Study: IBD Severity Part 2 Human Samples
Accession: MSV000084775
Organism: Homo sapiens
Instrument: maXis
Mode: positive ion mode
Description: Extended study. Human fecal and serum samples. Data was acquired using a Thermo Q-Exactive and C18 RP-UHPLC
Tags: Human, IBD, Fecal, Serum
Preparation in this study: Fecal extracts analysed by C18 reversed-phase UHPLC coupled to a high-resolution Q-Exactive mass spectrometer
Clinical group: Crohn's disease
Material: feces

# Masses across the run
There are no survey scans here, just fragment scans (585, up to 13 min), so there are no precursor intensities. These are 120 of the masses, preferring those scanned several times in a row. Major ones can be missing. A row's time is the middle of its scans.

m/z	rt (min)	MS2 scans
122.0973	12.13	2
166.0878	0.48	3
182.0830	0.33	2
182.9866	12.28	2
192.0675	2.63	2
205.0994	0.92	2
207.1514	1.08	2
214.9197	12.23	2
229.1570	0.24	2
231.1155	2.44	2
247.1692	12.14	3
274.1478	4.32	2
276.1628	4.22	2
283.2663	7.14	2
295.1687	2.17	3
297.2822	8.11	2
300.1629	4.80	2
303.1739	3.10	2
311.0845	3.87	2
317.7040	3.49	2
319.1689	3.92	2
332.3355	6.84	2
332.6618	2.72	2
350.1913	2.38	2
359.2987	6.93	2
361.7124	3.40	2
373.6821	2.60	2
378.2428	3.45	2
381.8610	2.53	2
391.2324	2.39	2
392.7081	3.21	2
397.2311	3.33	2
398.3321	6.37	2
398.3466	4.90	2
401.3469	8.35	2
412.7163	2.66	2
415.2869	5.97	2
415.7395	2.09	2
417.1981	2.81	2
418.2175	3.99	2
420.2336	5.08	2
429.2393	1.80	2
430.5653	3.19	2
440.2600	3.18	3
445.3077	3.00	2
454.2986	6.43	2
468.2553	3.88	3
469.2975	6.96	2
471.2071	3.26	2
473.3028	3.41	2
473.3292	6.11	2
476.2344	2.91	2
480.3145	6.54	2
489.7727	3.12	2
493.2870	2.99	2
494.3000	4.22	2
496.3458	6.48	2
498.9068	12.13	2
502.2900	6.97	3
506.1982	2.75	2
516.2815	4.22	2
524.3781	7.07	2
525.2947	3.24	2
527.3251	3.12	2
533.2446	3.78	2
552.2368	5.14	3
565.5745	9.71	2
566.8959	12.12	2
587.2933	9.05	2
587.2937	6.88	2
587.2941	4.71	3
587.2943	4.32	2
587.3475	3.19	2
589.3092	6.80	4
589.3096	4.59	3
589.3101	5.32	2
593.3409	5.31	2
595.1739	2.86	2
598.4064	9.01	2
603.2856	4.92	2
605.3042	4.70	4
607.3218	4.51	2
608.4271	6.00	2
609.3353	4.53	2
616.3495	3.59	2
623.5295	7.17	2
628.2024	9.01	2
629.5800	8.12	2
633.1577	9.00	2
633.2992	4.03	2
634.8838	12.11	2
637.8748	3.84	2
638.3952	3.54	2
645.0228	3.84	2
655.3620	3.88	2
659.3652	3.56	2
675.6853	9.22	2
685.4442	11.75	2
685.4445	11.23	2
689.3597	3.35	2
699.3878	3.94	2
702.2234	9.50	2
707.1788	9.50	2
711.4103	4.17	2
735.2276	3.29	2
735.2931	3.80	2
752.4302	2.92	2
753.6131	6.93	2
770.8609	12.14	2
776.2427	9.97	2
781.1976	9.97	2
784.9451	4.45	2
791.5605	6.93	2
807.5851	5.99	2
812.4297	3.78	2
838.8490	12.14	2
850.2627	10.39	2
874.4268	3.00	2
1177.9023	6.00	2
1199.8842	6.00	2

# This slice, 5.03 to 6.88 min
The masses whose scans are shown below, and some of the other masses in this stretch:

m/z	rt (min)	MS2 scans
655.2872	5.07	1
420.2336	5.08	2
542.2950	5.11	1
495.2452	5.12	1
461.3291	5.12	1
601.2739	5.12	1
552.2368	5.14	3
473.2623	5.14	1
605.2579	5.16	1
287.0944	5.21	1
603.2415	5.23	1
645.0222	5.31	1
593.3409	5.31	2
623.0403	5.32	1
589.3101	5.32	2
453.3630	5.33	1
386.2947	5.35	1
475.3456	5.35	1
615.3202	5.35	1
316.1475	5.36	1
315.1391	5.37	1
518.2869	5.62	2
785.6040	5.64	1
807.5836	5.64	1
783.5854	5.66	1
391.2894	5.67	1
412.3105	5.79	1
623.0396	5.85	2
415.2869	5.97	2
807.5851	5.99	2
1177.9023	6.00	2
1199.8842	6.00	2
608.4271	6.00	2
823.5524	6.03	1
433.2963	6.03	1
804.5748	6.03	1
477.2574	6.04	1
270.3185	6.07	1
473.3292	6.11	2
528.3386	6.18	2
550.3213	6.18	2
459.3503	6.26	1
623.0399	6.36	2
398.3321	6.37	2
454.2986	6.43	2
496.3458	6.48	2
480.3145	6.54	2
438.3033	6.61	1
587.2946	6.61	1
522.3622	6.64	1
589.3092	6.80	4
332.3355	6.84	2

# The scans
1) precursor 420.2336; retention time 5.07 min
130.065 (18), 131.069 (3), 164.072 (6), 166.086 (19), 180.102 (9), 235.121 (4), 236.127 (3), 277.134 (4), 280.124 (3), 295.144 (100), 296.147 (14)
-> Tentative composition C25H30N3O3+.
Assigned peaks: m/z 130.065 C9H8N+; m/z 166.086 C9H12NO2+; m/z 180.102 C10H14NO2+

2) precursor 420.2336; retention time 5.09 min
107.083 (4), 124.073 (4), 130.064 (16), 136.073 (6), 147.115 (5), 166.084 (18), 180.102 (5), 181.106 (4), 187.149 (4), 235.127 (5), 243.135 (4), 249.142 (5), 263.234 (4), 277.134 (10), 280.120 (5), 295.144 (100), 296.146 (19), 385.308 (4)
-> Tentative composition C25H30N3O3+.
Assigned peaks: m/z 107.083 C8H11+; m/z 124.073 C7H10NO+; m/z 130.064 C9H8N+; m/z 136.073 C8H10NO+; m/z 147.115 C11H15+; m/z 166.084 C9H12NO2+; m/z 180.102 C10H14NO2+; m/z 187.149 C14H19+; m/z 243.135 C16H19O2+ (loss of C9H11N3O); m/z 277.134 C18H17N2O+ (loss of C7H13NO2)

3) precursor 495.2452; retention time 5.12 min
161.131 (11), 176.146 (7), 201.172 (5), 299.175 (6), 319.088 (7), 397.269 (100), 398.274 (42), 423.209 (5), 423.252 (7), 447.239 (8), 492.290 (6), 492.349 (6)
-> Tentative composition C24H40NaO7S+. A better scan would help confirm this.
Assigned peaks: m/z 161.131 C12H17+; m/z 397.269 C24H38NaO3+ (loss of H2O4S)

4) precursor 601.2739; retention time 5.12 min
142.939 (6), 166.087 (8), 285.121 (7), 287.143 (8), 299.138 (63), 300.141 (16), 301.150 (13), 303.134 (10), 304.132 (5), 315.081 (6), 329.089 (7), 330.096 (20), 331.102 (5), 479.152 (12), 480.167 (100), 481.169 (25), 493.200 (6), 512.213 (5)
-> Likely formula C33H36N4O7 ([M+H]+, ion C33H37N4O7+). Likely class: Tetrapyrroles and derivatives. A better scan would help confirm this.
Assigned peaks: m/z 166.087 C9H12NO2+; m/z 287.143 C21H19O+; m/z 304.132 C20H18NO2+; m/z 330.096 C17H16NO6+; m/z 479.152 C24H23N4O7+ (loss of C9H14); m/z 512.213 C30H30N3O5+ (loss of C3H7NO2)

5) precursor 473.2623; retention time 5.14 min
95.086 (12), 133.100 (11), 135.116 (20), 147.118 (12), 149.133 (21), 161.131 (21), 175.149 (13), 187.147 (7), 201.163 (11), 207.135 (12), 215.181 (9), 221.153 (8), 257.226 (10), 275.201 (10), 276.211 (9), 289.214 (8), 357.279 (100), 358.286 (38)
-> [M+H]+ of C24H40O7S: Ursodeoxycholic acid 3-sulfate, CC(CCC(=O)O)C1CCC2C3C(O)CC4CC(OS(=O)(=O)O)CCC4(C)C3CCC12C, or an isomer much like it. Likely class: Steroids and steroid derivatives.
Assigned peaks: m/z 95.086 C7H11+; m/z 133.100 C10H13+; m/z 135.116 C10H15+; m/z 147.118 C8H19S+; m/z 149.133 C11H17+; m/z 161.131 C12H17+; m/z 187.147 C14H19+; m/z 201.163 C15H21+; m/z 207.135 C13H19O2+; m/z 215.181 C13H27S+; m/z 289.214 C19H29O2+ (loss of C5H12O5S); m/z 357.279 C21H41O2S+ (loss of C3O5)
Candidates for C24H40O7S [M+H]+, with the chance of each: Ursodeoxycholic acid 3-sulfate, CC(CCC(=O)O)C1CCC2C3C(O)CC4CC(OS(=O)(=O)O)CCC4(C)C3CCC12C (18%); Chenodeoxycholic acid sulfate, CC(CCC(=O)O)C1CCC2C3C(OS(=O)(=O)O)CC4CC(O)CCC4(C)C3CCC12C (8%); deoxycholic acid 12-sulfate, CC(CCC(=O)O)C1CCC2C3CCC4CC(O)CCC4(C)C3CC(OS(=O)(=O)O)C12C (4%); not listed (70%)

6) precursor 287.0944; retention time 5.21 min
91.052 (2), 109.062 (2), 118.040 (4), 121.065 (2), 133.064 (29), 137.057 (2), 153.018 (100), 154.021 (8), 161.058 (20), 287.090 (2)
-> [M+H]+ of C16H14O5, probably isosakuranetin, COc1ccc(C2CC(=O)c3c(O)cc(O)cc3O2)cc1. Likely class: Flavonoids.
Assigned peaks: m/z 133.064 C9H9O+ (loss of C7H6O4); m/z 153.018 C7H5O4+ (loss of C9H10O); m/z 161.058 C10H9O2+ (loss of C6H6O3); m/z 287.090 C16H15O5+ (precursor)
Candidates for C16H14O5 [M+H]+, with the chance of each: isosakuranetin, COc1ccc(C2CC(=O)c3c(O)cc(O)cc3O2)cc1 (89%); not listed (11%)

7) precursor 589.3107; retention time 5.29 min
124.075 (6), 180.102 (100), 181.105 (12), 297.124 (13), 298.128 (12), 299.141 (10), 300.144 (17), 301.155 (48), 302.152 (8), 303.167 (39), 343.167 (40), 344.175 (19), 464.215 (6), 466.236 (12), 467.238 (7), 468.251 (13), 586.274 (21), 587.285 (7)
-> Likely formula C33H40N4O6 ([M+H]+, ion C33H41N4O6+). Likely class: Tetrapyrroles and derivatives. A better scan would help confirm this.
Assigned peaks: m/z 124.075 C7H10NO+; m/z 180.102 C10H14NO2+; m/z 298.128 C14H20NO6+; m/z 299.141 C22H19O+; m/z 300.144 C14H22NO6+; m/z 302.152 C21H20NO+; m/z 344.175 C22H22N3O+
Candidates for C33H40N4O6 [M+H]+, with the chance of each: C=CC1=C(C)C(Cc2[nH]c(Cc3[nH]c(CC4NC(=O)C(C)=C4C=C)c(C)c3CCC(=O)O)c(CCC(=O)O)c2C)NC1=O (32%); not listed (68%)

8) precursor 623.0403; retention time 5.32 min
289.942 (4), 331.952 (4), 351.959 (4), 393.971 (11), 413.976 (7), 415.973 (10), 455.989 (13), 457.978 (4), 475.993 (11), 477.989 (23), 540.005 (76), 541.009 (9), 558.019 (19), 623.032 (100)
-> Reads as inorganic or metal-containing ion. A better scan would help confirm this.

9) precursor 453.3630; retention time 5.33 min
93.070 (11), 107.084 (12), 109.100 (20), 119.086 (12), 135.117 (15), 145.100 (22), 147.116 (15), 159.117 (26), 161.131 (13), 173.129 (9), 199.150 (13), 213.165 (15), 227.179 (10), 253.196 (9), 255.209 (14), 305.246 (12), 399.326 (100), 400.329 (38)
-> Likely formula C27H48O5 ([M+H]+, ion C27H49O5+). A better scan would help confirm this.
Assigned peaks: m/z 93.070 C7H9+; m/z 107.084 C8H11+; m/z 109.100 C8H13+; m/z 119.086 C9H11+; m/z 135.117 C10H15+; m/z 145.100 C11H13+; m/z 147.116 C11H15+; m/z 159.117 C12H15+; m/z 161.131 C12H17+; m/z 213.165 C16H21+; m/z 227.179 C17H23+; m/z 305.246 C20H33O2+ (loss of C7H16O3); m/z 399.326 C27H43O2+ (loss of 3 H2O)
Candidates for C27H48O5 [M+H]+, with the chance of each: 5b-Cholestane-3a,7a,12a,23R,25-pentol, CC(CC(O)CC(C)(C)O)C1CCC2C3C(O)CC4CC(O)CCC4(C)C3CC(O)C12C (29%); not listed (71%)

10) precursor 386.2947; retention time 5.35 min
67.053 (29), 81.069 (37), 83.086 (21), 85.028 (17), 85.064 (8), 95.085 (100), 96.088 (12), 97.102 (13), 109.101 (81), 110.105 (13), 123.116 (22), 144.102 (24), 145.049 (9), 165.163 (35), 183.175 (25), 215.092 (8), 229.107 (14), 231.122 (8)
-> Likely formula C21H39NO5 ([M+H]+, ion C21H40NO5+).
Assigned peaks: m/z 67.053 C5H7+; m/z 81.069 C6H9+; m/z 83.086 C6H11+; m/z 85.028 C4H5O2+; m/z 85.064 C5H9O+; m/z 95.085 C7H11+; m/z 97.102 C7H13+; m/z 109.101 C8H13+; m/z 123.116 C9H15+; m/z 144.102 C7H14NO2+; m/z 145.049 C6H9O4+; m/z 165.163 C12H21+; m/z 183.175 C12H23O+; m/z 215.092 C10H15O5+ (loss of C11H25N); m/z 229.107 C11H17O5+ (loss of C10H23N); m/z 231.122 C11H19O5+ (loss of C10H21N)

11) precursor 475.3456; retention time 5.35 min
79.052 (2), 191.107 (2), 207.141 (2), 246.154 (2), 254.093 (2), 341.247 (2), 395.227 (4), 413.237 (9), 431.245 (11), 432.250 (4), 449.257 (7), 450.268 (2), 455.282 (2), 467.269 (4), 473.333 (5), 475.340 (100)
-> Comes out with scan 9, and the two masses fit one molecule, C27H48O5, as [M+H]+ there and [M+Na]+ here. That would make the ion C27H48NaO5+.

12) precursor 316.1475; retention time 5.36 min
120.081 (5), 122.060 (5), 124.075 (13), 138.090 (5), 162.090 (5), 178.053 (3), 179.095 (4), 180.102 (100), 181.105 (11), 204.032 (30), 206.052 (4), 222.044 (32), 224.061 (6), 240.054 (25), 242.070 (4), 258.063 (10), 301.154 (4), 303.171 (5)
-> Likely calcium adduct ion: CaC13H26NO5+.

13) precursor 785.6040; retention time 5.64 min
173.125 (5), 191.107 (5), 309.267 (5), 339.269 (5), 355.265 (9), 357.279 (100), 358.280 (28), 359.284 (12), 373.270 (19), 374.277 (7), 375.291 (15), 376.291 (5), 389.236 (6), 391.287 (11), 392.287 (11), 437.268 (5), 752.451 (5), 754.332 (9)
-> Tentative composition C48H81O8+. A better scan would help confirm this.
Assigned peaks: m/z 191.107 C12H15O2+; m/z 339.269 C24H35O+; m/z 355.265 C24H35O2+; m/z 357.279 C24H37O2+; m/z 373.270 C24H37O3+; m/z 375.291 C24H39O3+; m/z 391.287 C24H39O4+

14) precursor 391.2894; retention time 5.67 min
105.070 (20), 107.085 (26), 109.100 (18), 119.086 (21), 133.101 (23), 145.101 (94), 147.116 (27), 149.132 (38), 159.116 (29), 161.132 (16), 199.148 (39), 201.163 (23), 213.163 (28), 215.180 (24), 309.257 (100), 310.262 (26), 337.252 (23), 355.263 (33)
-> [M+H]+ of C24H38O4; best candidate, uncertain: 12-Ketolithocholic acid, CC(CCC(=O)O)C1CCC2C3CCC4CC(O)CCC4(C)C3CC(=O)C12C. Likely class: Steroids and steroid derivatives.
Assigned peaks: m/z 105.070 C8H9+; m/z 107.085 C8H11+; m/z 109.100 C8H13+; m/z 119.086 C9H11+; m/z 133.101 C10H13+; m/z 145.101 C11H13+; m/z 147.116 C11H15+; m/z 149.132 C11H17+; m/z 159.116 C12H15+; m/z 161.132 C12H17+; m/z 199.148 C15H19+ (loss of C9H20O4); m/z 201.163 C15H21+ (loss of C9H18O4); m/z 213.163 C16H21+ (loss of C8H18O4); m/z 215.180 C16H23+ (loss of C8H16O4); m/z 309.257 C23H33+; m/z 337.252 C24H33O+ (loss of 3 H2O); m/z 355.263 C24H35O2+ (loss of 2 H2O)
Candidates for C24H38O4 [M+H]+, with the chance of each: 12-Ketolithocholic acid, CC(CCC(=O)O)C1CCC2C3CCC4CC(O)CCC4(C)C3CC(=O)C12C (55%); CC(CC(O)C(=O)O)C1CCC2C3CCC4CCCCC4(C)C3CC(=O)C12C (5%); 7beta-Hydroxy-12-oxo-5beta-cholan-24-oic Acid, CC(CCC(=O)O)C1CCC2C3C(O)CC4CCCCC4(C)C3CC(=O)C12C (4%); not listed (36%)

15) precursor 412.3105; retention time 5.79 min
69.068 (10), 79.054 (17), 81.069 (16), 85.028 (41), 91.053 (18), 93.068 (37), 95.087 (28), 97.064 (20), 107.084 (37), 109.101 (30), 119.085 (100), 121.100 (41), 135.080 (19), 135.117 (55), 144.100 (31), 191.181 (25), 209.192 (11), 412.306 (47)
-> Tentative composition C23H42NO5+. A better scan would help confirm this.
Assigned peaks: m/z 69.068 C5H9+; m/z 79.054 C6H7+; m/z 81.069 C6H9+; m/z 85.028 C4H5O2+; m/z 91.053 C7H7+; m/z 93.068 C7H9+; m/z 95.087 C7H11+; m/z 97.064 C6H9O+; m/z 107.084 C8H11+; m/z 109.101 C8H13+; m/z 119.085 C9H11+; m/z 121.100 C9H13+; m/z 135.080 C9H11O+; m/z 135.117 C10H15+; m/z 144.100 C7H14NO2+; m/z 412.306 C23H42NO5+ (precursor)

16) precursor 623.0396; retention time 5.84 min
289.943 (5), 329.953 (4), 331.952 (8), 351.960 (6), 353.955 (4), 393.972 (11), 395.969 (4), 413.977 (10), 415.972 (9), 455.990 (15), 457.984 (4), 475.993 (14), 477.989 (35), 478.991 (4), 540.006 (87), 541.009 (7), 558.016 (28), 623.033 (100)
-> Reads as inorganic or metal-containing ion. A better scan would help confirm this.

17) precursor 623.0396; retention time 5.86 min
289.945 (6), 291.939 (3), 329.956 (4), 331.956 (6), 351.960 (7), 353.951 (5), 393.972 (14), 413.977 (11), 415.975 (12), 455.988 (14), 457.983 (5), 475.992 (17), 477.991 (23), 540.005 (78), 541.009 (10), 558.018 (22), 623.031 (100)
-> Reads as inorganic or metal-containing ion. A better scan would help confirm this.

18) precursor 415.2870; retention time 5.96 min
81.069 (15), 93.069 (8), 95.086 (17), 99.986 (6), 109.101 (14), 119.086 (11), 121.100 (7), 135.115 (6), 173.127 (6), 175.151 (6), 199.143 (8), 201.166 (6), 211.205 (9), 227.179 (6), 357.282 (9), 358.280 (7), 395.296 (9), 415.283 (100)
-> Likely ChenoDeoxyCholic acid, CC(CCC(=O)O)C1CCC2C3C(O)CC4CC(O)CCC4(C)C3CCC12C or a close isomer (C24H40O4, [M+Na]+). Likely class: Steroids and steroid derivatives. A better scan would help confirm this.
Assigned peaks: m/z 81.069 C6H9+; m/z 95.086 C7H11+; m/z 109.101 C8H13+; m/z 119.086 C9H11+; m/z 211.205 C14H27O+; m/z 227.179 C17H23+; m/z 415.283 C24H40NaO4+ (precursor)

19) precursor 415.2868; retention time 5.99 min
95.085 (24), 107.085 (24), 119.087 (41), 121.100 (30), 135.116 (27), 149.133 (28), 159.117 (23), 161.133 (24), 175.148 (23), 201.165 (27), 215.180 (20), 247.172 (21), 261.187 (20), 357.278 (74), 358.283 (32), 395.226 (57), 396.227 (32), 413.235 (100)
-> The ion is C24H40NaO4+. Likely class: Steroids and steroid derivatives. A better scan would help confirm this.
Assigned peaks: m/z 95.085 C7H11+; m/z 107.085 C8H11+; m/z 121.100 C9H13+; m/z 149.133 C11H17+; m/z 159.117 C12H15+; m/z 161.133 C12H17+; m/z 175.148 C13H19+; m/z 215.180 C16H23+; m/z 261.187 C17H25O2+ (loss of C7H15NaO2)

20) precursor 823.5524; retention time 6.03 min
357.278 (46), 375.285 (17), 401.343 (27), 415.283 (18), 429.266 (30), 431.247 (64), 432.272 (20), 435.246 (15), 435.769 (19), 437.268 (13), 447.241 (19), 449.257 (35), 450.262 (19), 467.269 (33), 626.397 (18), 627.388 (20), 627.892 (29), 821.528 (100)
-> Elutes with scan 18, and the two masses fit one molecule, C24H40O4, as [M+Na]+ there and [2M+K]+ here. That would make the ion C48H80KO8+.
Assigned peaks: m/z 357.278 C24H37O2+; m/z 375.285 C24H39O3+; m/z 401.343 C27H45O2+; m/z 429.266 C26H37O5+; m/z 449.257 C31H38K+

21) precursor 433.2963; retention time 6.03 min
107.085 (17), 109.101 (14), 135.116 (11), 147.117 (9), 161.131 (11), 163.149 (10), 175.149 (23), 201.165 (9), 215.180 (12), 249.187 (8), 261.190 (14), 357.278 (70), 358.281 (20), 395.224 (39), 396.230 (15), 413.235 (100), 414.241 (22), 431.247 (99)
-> Tentative composition C24H42NaO5+. This ion alone may not settle the call. Some main peaks are unassigned, so the spectrum may be mixed.

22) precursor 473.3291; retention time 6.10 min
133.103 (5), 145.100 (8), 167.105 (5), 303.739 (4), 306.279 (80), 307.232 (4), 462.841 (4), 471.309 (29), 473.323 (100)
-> Tentative composition C27H46NaO5+. A better scan would help confirm this.

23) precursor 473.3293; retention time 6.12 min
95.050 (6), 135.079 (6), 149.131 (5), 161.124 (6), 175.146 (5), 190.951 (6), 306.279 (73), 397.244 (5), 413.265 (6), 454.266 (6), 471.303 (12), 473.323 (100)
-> Tentative composition C27H46NaO5+. A better scan would help confirm this.

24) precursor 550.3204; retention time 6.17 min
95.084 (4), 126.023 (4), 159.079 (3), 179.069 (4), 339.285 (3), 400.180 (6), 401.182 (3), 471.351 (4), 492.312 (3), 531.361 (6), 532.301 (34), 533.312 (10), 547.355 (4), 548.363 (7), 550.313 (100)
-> Likely formula C31H45NO6 ([M+Na]+, ion C31H45NNaO6+). Likely class: Steroids and steroid derivatives. A better scan would help confirm this.
Assigned peaks: m/z 159.079 C11H11O+; m/z 179.069 C10H11O3+; m/z 492.312 C31H42NO4+; m/z 532.301 C31H43NNaO5+ (loss of H2O); m/z 550.313 C31H45NNaO6+ (precursor)
Candidates for C31H45NO6 [M+Na]+, with the chance of each: CC(CCC(=O)Nc1ccc(O)c(C(=O)O)c1)C1CCC2C3CCC4CC(O)CCC4(C)C3CC(O)C12C (in silico) (12%); CC(CCC(=O)Nc1ccc(O)c(C(=O)O)c1)C1CCC2C3C(O)CC4CC(O)CCC4(C)C3CCC12C (4%); not listed (84%)

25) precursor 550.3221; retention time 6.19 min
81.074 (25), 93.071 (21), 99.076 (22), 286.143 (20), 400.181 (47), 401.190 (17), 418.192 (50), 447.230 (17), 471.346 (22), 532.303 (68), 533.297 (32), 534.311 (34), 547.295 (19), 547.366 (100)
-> The ion is C31H45NNaO6+. A better scan would help confirm this.

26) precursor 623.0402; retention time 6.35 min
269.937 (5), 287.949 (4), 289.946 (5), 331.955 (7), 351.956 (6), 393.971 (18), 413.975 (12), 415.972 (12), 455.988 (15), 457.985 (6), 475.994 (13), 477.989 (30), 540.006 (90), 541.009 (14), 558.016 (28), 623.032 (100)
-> Reads as inorganic or metal-containing ion. A better scan would help confirm this.

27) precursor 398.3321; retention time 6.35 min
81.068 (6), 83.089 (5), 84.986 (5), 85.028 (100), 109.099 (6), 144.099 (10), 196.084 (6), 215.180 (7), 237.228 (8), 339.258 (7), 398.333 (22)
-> Tentative composition C23H44NO4+.
Assigned peaks: m/z 81.068 C6H9+; m/z 85.028 C4H5O2+; m/z 109.099 C8H13+; m/z 144.099 C7H14NO2+; m/z 215.180 C16H23+

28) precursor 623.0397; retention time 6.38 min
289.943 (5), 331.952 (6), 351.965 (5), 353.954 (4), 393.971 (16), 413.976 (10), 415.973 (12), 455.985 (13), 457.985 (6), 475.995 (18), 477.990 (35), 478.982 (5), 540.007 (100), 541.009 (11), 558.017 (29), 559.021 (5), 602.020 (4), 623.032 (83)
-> Reads as inorganic or metal-containing ion. A better scan would help confirm this.

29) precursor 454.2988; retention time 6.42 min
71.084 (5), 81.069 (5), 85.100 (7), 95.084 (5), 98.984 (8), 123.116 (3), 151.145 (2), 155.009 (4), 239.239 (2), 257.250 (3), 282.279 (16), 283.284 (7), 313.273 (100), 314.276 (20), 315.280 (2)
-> Probably LPE 16:0, C21H44NO7P, as [M+H]+.
Assigned peaks: m/z 71.084 C5H11+; m/z 81.069 C6H9+; m/z 85.100 C6H13+; m/z 95.084 C7H11+; m/z 98.984 H4O4P+; m/z 282.279 C18H36NO+ (loss of C3H9O6P); m/z 313.273 C19H37O3+ (loss of C2H8NO4P)

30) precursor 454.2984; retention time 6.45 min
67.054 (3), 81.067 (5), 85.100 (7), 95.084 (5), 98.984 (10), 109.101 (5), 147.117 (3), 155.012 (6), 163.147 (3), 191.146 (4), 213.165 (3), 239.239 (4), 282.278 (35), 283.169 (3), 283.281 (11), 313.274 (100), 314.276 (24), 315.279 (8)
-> Probably LPE 16:0, C21H44NO7P, as [M+H]+.
Assigned peaks: m/z 85.100 C6H13+; m/z 95.084 C7H11+; m/z 98.984 H4O4P+; m/z 109.101 C8H13+; m/z 282.278 C18H36NO+ (loss of C3H9O6P); m/z 313.274 C19H37O3+ (loss of C2H8NO4P)

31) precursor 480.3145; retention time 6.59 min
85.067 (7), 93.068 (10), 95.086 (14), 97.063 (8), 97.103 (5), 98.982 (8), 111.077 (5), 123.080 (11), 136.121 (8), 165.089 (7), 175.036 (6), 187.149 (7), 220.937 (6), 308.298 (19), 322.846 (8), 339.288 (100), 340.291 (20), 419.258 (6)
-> The ion is C23H47NO7P+. Likely class: Glycerophospholipids. A better scan would help confirm this.
Assigned peaks: m/z 93.068 C7H9+; m/z 95.086 C7H11+; m/z 97.063 C6H9O+; m/z 98.982 H4O4P+; m/z 123.080 C8H11O+; m/z 165.089 C10H13O2+; m/z 187.149 C14H19+; m/z 339.288 C21H39O3+ (loss of C2H8NO4P); m/z 419.258 C21H40O6P+ (loss of C2H7NO)

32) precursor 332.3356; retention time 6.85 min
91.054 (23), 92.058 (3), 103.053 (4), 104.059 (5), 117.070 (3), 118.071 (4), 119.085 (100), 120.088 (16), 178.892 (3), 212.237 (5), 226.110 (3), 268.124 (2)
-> Likely dodecyl-[(4-ethylphenyl)methyl]-dimethylazanium, CCCCCCCCCCCC[N+](C)(C)Cc1ccc(CC)cc1 or a close isomer (C23H42N, [M]+). Likely class: Benzene and substituted derivatives.
Assigned peaks: m/z 91.054 C7H7+; m/z 119.085 C9H11+; m/z 212.237 C14H30N+ (loss of C9H12)

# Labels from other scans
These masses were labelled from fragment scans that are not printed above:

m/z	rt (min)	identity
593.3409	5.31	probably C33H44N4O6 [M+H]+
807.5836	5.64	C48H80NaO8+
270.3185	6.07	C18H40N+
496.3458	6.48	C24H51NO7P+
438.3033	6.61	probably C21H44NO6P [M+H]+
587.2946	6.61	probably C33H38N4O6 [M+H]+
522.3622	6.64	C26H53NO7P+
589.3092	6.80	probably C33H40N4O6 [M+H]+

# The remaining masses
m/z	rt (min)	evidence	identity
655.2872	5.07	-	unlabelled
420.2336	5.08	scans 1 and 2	tentatively C25H30N3O3+
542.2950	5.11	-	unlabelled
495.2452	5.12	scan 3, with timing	probably [M+Na]+ of the molecule that gives 473.2623 (Ursodeoxycholic acid 3-sulfate or an isomer)
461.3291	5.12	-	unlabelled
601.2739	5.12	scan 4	probably C33H36N4O7 [M+H]+
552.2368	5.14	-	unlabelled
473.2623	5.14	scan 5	Ursodeoxycholic acid 3-sulfate or an isomer, C24H40O7S [M+H]+
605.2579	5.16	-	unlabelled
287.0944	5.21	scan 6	likely isosakuranetin, C16H14O5 [M+H]+
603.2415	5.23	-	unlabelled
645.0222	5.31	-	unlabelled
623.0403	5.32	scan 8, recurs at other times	probably an inorganic or metal-containing ion (perhaps background, or a peak's tail)
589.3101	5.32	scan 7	probably C33H40N4O6 [M+H]+
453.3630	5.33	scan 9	probably C27H48O5 [M+H]+
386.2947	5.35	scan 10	probably C21H39NO5 [M+H]+
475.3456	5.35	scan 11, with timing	probably [M+Na]+ of the molecule that gives 453.3630 (C27H48O5)
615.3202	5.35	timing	probably [M+Na]+ of the molecule that gives 593.3409 (C33H44N4O6)
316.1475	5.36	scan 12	probably a calcium adduct ion
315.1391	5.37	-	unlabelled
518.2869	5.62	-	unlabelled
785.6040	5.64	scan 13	tentatively C48H81O8+
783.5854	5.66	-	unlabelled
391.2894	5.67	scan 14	tentatively 12-Ketolithocholic acid, C24H38O4 [M+H]+
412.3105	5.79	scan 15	tentatively C23H42NO5+
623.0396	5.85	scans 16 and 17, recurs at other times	probably an inorganic or metal-containing ion (perhaps background, or a peak's tail)
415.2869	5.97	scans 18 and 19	likely ChenoDeoxyCholic acid or an isomer, C24H40O4 [M+Na]+
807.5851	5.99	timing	probably [2M+Na]+ of the molecule that gives 415.2869 (likely ChenoDeoxyCholic acid or an isomer)
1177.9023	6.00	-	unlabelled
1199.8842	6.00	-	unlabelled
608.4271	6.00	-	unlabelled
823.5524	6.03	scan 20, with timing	probably [2M+K]+ of the molecule that gives 415.2869 (likely ChenoDeoxyCholic acid or an isomer)
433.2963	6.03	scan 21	tentatively C24H42NaO5+ (the spectrum may be mixed)
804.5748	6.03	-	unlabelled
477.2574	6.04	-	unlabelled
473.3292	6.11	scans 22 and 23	tentatively C27H46NaO5+
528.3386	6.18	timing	probably [M+H]+ of the molecule that gives 550.3213 (C31H45NO6)
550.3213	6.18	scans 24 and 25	probably C31H45NO6 [M+Na]+
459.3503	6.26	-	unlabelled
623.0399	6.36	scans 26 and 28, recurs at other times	probably an inorganic or metal-containing ion (perhaps background, or a peak's tail)
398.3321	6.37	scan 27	tentatively C23H44NO4+
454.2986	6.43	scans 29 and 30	likely LPE 16:0, C21H44NO7P [M+H]+
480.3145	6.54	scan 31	probably C23H47NO7P+
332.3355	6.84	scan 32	likely dodecyl-[(4-ethylphenyl)methyl]-dimethylazanium or an isomer, C23H42N [M]+, usually a lab contaminant

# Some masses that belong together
- At 5.14 min, 2 masses probably come from one molecule, Ursodeoxycholic acid 3-sulfate or an isomer (C24H40O7S): 473.2623 [M+H]+ and 495.2452 [M+Na]+.
- At 5.31 min, 2 masses probably come from one molecule, C33H44N4O6: 593.3409 [M+H]+ and 615.3202 [M+Na]+.
- At 5.33 min, 2 masses probably come from one molecule, C27H48O5: 453.3630 [M+H]+ and 475.3456 [M+Na]+.
- At 5.97 min, 3 masses probably come from one molecule, likely ChenoDeoxyCholic acid or an isomer (C24H40O4): 415.2869 [M+Na]+, 807.5851 [2M+Na]+ and 823.5524 [2M+K]+.
- At 6.18 min, 2 masses probably come from one molecule, C31H45NO6: 550.3213 [M+Na]+ and 528.3386 [M+H]+.